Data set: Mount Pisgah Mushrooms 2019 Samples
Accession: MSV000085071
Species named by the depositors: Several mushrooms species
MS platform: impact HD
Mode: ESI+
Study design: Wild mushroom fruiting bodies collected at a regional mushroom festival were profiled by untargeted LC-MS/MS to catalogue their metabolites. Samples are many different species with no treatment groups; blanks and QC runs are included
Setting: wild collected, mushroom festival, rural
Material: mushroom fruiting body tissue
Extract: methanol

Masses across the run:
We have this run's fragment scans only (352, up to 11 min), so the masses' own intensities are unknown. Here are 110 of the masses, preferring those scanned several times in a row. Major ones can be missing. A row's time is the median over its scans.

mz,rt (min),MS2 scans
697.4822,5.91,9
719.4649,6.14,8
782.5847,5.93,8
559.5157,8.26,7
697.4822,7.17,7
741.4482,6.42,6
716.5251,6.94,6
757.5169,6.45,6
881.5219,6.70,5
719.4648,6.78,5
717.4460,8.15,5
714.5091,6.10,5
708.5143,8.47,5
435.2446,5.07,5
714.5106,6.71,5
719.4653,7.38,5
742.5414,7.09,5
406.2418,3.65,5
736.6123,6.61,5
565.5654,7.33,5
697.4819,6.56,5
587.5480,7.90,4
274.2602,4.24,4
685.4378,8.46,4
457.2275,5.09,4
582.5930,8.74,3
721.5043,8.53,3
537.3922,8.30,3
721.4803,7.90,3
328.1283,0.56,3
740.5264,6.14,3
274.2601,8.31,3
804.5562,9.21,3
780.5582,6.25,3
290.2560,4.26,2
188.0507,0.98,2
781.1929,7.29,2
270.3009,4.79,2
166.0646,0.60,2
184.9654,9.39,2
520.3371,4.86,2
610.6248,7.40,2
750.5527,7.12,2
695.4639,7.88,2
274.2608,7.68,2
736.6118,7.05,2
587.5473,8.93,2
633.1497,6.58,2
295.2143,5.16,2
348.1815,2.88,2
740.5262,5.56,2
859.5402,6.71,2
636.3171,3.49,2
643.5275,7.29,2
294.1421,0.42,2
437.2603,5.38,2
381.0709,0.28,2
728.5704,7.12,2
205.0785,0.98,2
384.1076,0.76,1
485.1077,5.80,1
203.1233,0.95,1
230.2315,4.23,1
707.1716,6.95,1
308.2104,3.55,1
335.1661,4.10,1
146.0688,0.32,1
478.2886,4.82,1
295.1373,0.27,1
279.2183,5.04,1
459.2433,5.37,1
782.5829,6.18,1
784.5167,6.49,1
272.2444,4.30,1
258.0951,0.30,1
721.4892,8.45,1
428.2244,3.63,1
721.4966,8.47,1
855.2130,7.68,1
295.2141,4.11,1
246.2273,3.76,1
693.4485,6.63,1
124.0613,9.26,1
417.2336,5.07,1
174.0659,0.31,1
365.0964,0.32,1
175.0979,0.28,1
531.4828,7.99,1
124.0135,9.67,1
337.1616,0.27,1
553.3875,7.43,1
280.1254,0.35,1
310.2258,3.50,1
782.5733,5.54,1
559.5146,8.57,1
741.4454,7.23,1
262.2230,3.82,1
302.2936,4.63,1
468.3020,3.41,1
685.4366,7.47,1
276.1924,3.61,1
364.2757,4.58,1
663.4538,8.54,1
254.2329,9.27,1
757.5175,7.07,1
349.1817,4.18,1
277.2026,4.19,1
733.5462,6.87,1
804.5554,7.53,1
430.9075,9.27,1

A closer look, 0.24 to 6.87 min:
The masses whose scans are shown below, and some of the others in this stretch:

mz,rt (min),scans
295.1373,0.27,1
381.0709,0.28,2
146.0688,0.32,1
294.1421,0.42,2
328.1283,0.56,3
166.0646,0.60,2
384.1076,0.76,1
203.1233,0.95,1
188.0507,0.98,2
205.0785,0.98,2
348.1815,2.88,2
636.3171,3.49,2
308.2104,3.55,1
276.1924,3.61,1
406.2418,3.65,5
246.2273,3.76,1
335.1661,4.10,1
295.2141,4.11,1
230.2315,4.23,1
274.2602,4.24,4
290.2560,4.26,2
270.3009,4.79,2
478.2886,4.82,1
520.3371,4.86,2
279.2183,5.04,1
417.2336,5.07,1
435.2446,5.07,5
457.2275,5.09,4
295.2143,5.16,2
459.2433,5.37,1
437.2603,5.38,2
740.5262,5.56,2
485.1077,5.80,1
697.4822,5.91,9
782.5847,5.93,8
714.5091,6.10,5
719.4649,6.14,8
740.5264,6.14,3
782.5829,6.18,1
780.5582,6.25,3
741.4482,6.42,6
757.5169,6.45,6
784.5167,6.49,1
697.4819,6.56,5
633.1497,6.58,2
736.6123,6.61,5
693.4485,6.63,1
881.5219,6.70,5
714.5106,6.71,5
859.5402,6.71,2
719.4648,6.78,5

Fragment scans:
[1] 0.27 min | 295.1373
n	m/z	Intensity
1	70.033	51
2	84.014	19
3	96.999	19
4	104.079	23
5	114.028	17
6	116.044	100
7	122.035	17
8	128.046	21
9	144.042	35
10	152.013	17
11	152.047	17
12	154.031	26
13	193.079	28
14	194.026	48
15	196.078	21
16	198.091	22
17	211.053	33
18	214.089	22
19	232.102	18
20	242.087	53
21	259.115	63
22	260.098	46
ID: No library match. No formula scored well. Neutral losses: 2 H2O to 259.115.

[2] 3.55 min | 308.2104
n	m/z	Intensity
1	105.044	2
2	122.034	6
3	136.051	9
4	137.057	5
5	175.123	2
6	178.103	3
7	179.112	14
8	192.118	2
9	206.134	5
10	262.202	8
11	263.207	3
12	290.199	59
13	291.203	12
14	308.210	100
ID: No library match. Tentative formulas, best first: C13H31N3O3P+ 0.12. Neutral losses: H2O to 290.199.

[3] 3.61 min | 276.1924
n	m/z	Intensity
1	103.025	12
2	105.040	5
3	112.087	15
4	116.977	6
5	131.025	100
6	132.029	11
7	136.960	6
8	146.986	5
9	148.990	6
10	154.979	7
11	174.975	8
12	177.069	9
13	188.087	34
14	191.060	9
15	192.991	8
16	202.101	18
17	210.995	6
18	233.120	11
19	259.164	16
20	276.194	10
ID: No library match. No formula scored well. Neutral losses: NH3 to 259.164. Small ions: 112.087 C5H10N3+.

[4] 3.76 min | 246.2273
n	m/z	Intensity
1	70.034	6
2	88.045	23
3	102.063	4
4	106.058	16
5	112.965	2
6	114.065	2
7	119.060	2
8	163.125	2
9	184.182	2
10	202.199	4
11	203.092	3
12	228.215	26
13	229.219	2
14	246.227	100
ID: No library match. No formula scored well. Neutral losses: H2O to 228.215.

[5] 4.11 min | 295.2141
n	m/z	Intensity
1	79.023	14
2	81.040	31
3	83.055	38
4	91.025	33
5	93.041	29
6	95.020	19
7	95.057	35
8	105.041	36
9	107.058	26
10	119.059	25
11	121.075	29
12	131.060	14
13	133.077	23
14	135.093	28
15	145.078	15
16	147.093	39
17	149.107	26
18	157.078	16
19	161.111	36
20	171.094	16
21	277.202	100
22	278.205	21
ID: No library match. No formula scored well. Neutral losses: H2O to 277.202. Small ions: 149.107 C9H13N2+, 131.060 C8H7N2+.

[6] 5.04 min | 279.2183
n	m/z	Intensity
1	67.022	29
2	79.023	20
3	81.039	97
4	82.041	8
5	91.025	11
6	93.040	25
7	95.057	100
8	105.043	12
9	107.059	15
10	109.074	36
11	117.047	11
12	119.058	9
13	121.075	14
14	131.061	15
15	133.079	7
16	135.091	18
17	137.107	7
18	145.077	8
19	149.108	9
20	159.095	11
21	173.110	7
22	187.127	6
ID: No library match. No formula scored well. Small ions: 137.107 C8H13N2+, 135.091 C8H11N2+.

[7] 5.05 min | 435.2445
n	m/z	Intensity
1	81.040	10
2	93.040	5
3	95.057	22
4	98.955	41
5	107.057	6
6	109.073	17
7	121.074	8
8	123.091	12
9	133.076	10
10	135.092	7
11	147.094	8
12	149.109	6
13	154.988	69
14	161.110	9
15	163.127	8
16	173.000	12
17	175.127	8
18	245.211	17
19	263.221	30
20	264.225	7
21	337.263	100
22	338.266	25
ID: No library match. No formula scored well. Small ions: 133.076 C8H9N2+, 123.091 C7H11N2+.

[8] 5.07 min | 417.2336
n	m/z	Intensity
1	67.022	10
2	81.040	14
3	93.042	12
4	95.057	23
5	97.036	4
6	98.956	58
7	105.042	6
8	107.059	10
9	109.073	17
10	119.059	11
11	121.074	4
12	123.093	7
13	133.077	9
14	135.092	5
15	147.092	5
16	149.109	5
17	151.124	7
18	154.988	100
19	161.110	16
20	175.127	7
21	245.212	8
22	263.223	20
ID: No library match. No formula scored well. Small ions: 151.124 C9H15N2+, 135.092 C8H11N2+.

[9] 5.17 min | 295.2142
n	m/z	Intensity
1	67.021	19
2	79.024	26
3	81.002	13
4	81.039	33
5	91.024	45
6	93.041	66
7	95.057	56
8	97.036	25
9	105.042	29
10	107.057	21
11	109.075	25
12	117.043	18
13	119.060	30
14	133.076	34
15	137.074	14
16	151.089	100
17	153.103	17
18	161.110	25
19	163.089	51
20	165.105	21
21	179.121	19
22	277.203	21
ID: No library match. No formula scored well. Neutral losses: H2O to 277.203. Small ions: 133.076 C8H9N2+, 119.060 C7H7N2+, 109.075 C6H9N2+.

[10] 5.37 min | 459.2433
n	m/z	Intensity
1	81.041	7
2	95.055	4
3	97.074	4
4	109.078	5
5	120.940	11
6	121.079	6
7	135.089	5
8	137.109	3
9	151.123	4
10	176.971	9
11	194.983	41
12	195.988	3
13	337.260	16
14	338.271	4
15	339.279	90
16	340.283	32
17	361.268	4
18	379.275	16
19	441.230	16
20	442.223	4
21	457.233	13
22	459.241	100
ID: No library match. No formula scored well. Neutral losses: H2O to 441.230, HPO3 to 379.275.

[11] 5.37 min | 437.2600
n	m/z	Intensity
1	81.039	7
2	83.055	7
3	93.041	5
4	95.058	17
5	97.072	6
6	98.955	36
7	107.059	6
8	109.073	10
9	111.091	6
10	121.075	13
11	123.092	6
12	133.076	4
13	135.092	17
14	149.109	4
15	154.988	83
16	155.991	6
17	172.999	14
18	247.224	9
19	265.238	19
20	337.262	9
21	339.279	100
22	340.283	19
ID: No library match. No formula scored well. Small ions: 135.092 C8H11N2+, 123.092 C7H11N2+, 111.091 C6H11N2+.

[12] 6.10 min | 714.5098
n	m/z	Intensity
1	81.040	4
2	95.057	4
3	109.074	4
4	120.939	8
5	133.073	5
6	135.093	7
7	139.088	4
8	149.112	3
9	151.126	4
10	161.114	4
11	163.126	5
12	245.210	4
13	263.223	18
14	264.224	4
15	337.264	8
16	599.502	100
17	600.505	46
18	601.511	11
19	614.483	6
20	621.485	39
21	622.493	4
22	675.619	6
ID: Tentative composition C39H73NO8P+. A better scan would help confirm this. Confidence 0.76.

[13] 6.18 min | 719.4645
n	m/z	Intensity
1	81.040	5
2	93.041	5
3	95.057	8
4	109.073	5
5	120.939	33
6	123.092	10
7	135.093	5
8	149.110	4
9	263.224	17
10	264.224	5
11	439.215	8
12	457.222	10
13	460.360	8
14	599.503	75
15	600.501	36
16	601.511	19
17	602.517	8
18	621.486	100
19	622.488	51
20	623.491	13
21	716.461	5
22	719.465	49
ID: Assigned ions: 621.486 C39H66NaO4+, 599.503 C37H68NaO4+. A weak lead: PA 36:4, C39H69O8P, [M+Na]+.

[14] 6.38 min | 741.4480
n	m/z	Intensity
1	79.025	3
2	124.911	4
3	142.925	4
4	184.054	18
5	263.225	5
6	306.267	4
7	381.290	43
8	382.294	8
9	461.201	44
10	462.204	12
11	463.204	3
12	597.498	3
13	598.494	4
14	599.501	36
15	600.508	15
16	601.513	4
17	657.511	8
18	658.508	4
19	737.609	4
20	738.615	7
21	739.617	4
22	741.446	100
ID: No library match. No formula scored well.

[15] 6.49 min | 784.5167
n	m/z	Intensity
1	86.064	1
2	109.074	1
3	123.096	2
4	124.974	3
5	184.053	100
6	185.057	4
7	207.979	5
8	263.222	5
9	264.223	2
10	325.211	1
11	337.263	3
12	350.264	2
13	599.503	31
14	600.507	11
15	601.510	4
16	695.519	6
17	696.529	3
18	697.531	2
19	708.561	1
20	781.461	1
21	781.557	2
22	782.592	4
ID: Probably PS 34:1, C40H76NO10P, as [M+Na]+. Another ion of the same compound would help confirm this. Confidence 0.76.

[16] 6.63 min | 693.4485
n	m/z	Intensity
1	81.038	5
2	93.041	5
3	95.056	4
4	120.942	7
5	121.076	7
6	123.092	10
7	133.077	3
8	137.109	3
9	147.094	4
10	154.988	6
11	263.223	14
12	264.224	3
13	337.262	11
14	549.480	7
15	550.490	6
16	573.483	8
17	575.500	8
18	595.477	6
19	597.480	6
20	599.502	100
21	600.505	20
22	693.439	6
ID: Tentative composition C39H66O8P+. Much of the strong signal is not assigned to this ion.

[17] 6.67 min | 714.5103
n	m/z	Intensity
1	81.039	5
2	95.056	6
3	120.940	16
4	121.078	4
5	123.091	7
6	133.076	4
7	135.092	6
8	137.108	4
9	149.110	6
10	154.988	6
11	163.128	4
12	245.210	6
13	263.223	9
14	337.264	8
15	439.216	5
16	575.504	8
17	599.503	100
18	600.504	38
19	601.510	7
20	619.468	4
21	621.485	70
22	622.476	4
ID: Probably PE 34:3, C39H72NO8P, as [M+H]+. A better scan would help confirm this. Confidence 0.80.

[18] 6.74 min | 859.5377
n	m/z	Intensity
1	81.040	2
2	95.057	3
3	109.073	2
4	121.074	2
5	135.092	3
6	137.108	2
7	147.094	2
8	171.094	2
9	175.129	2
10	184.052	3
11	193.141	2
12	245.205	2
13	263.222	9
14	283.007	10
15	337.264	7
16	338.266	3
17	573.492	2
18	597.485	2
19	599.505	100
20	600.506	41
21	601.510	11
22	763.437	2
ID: Tentative composition C45H80O13P+. A better scan would help confirm this. Confidence 0.71.

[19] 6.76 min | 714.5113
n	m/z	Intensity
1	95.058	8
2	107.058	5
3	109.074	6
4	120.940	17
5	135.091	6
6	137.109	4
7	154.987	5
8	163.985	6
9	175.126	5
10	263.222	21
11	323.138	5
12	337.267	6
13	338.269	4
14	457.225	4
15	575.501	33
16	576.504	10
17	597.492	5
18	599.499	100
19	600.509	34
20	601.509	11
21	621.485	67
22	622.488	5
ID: Tentative composition C39H73NO8P+. Confidence 0.87. Likely class: Glycerophospholipids. A better scan would help confirm this.

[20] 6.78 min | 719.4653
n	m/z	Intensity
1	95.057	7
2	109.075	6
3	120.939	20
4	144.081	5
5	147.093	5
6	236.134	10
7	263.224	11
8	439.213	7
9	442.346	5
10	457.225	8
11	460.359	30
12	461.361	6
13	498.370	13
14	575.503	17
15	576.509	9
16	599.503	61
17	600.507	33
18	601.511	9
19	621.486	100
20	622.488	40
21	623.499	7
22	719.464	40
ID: Tentative composition C39H69NaO8P+. Confidence 0.51.

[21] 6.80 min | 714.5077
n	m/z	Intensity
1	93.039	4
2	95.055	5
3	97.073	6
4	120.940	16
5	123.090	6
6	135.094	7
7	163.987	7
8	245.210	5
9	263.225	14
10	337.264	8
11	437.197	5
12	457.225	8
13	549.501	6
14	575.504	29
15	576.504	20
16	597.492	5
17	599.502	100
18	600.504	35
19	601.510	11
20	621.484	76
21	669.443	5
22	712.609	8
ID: Tentative composition C39H73NO8P+. Confidence 0.78.

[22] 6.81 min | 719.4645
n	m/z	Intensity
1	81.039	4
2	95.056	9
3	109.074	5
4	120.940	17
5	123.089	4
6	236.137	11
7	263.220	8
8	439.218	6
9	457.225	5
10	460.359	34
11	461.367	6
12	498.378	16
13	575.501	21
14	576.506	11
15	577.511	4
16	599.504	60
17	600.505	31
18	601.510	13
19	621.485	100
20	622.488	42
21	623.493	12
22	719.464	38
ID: Tentative composition C39H69NaO8P+.

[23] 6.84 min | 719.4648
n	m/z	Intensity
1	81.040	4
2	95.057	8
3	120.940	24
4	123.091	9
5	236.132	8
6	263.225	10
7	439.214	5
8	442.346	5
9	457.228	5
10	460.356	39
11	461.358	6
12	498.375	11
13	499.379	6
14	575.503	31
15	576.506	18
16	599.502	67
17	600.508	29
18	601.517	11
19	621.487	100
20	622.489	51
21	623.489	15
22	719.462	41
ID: Assigned product ions: 621.487 C39H66NaO4+, 599.502 C37H68NaO4+. A weak lead: PA 36:4, C39H69O8P, [M+Na]+. Confidence 0.53.

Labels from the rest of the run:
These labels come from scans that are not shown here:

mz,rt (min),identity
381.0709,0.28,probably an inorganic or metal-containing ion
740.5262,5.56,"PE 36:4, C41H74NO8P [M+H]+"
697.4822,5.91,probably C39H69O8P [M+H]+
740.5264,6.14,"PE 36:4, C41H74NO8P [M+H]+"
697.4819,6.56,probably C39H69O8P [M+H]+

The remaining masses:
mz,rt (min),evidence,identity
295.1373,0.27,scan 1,not assigned
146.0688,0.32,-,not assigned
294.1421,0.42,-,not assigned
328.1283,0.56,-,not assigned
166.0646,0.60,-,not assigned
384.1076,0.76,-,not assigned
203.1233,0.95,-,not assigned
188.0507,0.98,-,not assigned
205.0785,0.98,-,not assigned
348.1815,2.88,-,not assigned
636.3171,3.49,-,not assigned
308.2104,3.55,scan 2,not assigned
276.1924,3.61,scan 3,not assigned
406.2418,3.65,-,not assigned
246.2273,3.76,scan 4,not assigned
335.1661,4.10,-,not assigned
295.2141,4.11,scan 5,not assigned
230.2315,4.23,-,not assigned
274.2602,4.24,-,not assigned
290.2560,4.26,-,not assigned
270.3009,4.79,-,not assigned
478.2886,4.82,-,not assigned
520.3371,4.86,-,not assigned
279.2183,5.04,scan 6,not assigned
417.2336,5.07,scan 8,not assigned
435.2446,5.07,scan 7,not assigned
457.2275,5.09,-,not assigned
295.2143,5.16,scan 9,not assigned
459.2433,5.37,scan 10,not assigned
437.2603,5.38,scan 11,not assigned
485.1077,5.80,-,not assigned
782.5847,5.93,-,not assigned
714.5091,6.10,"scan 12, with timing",probably [M+NH4]+ of the molecule that gives 719.4649 (tentatively PA 36:4)
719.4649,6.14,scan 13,"tentatively PA 36:4, C39H69O8P [M+Na]+"
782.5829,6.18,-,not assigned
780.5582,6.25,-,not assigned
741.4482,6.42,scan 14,not assigned
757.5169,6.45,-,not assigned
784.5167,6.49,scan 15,"likely PS 34:1, C40H76NO10P [M+Na]+"
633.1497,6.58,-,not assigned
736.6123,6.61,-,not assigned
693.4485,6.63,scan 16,tentatively C39H66O8P+ (the spectrum may be mixed)
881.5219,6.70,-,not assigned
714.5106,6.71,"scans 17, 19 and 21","likely PE 34:3, C39H72NO8P [M+H]+"
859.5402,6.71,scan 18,tentatively C45H80O13P+
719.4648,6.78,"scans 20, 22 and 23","tentatively PA 36:4, C39H69O8P [M+Na]+"

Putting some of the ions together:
- At 6.14 min, 2 masses probably come from one molecule, tentatively PA 36:4 (C39H69O8P): 719.4649 [M+Na]+ and 714.5091 [M+NH4]+.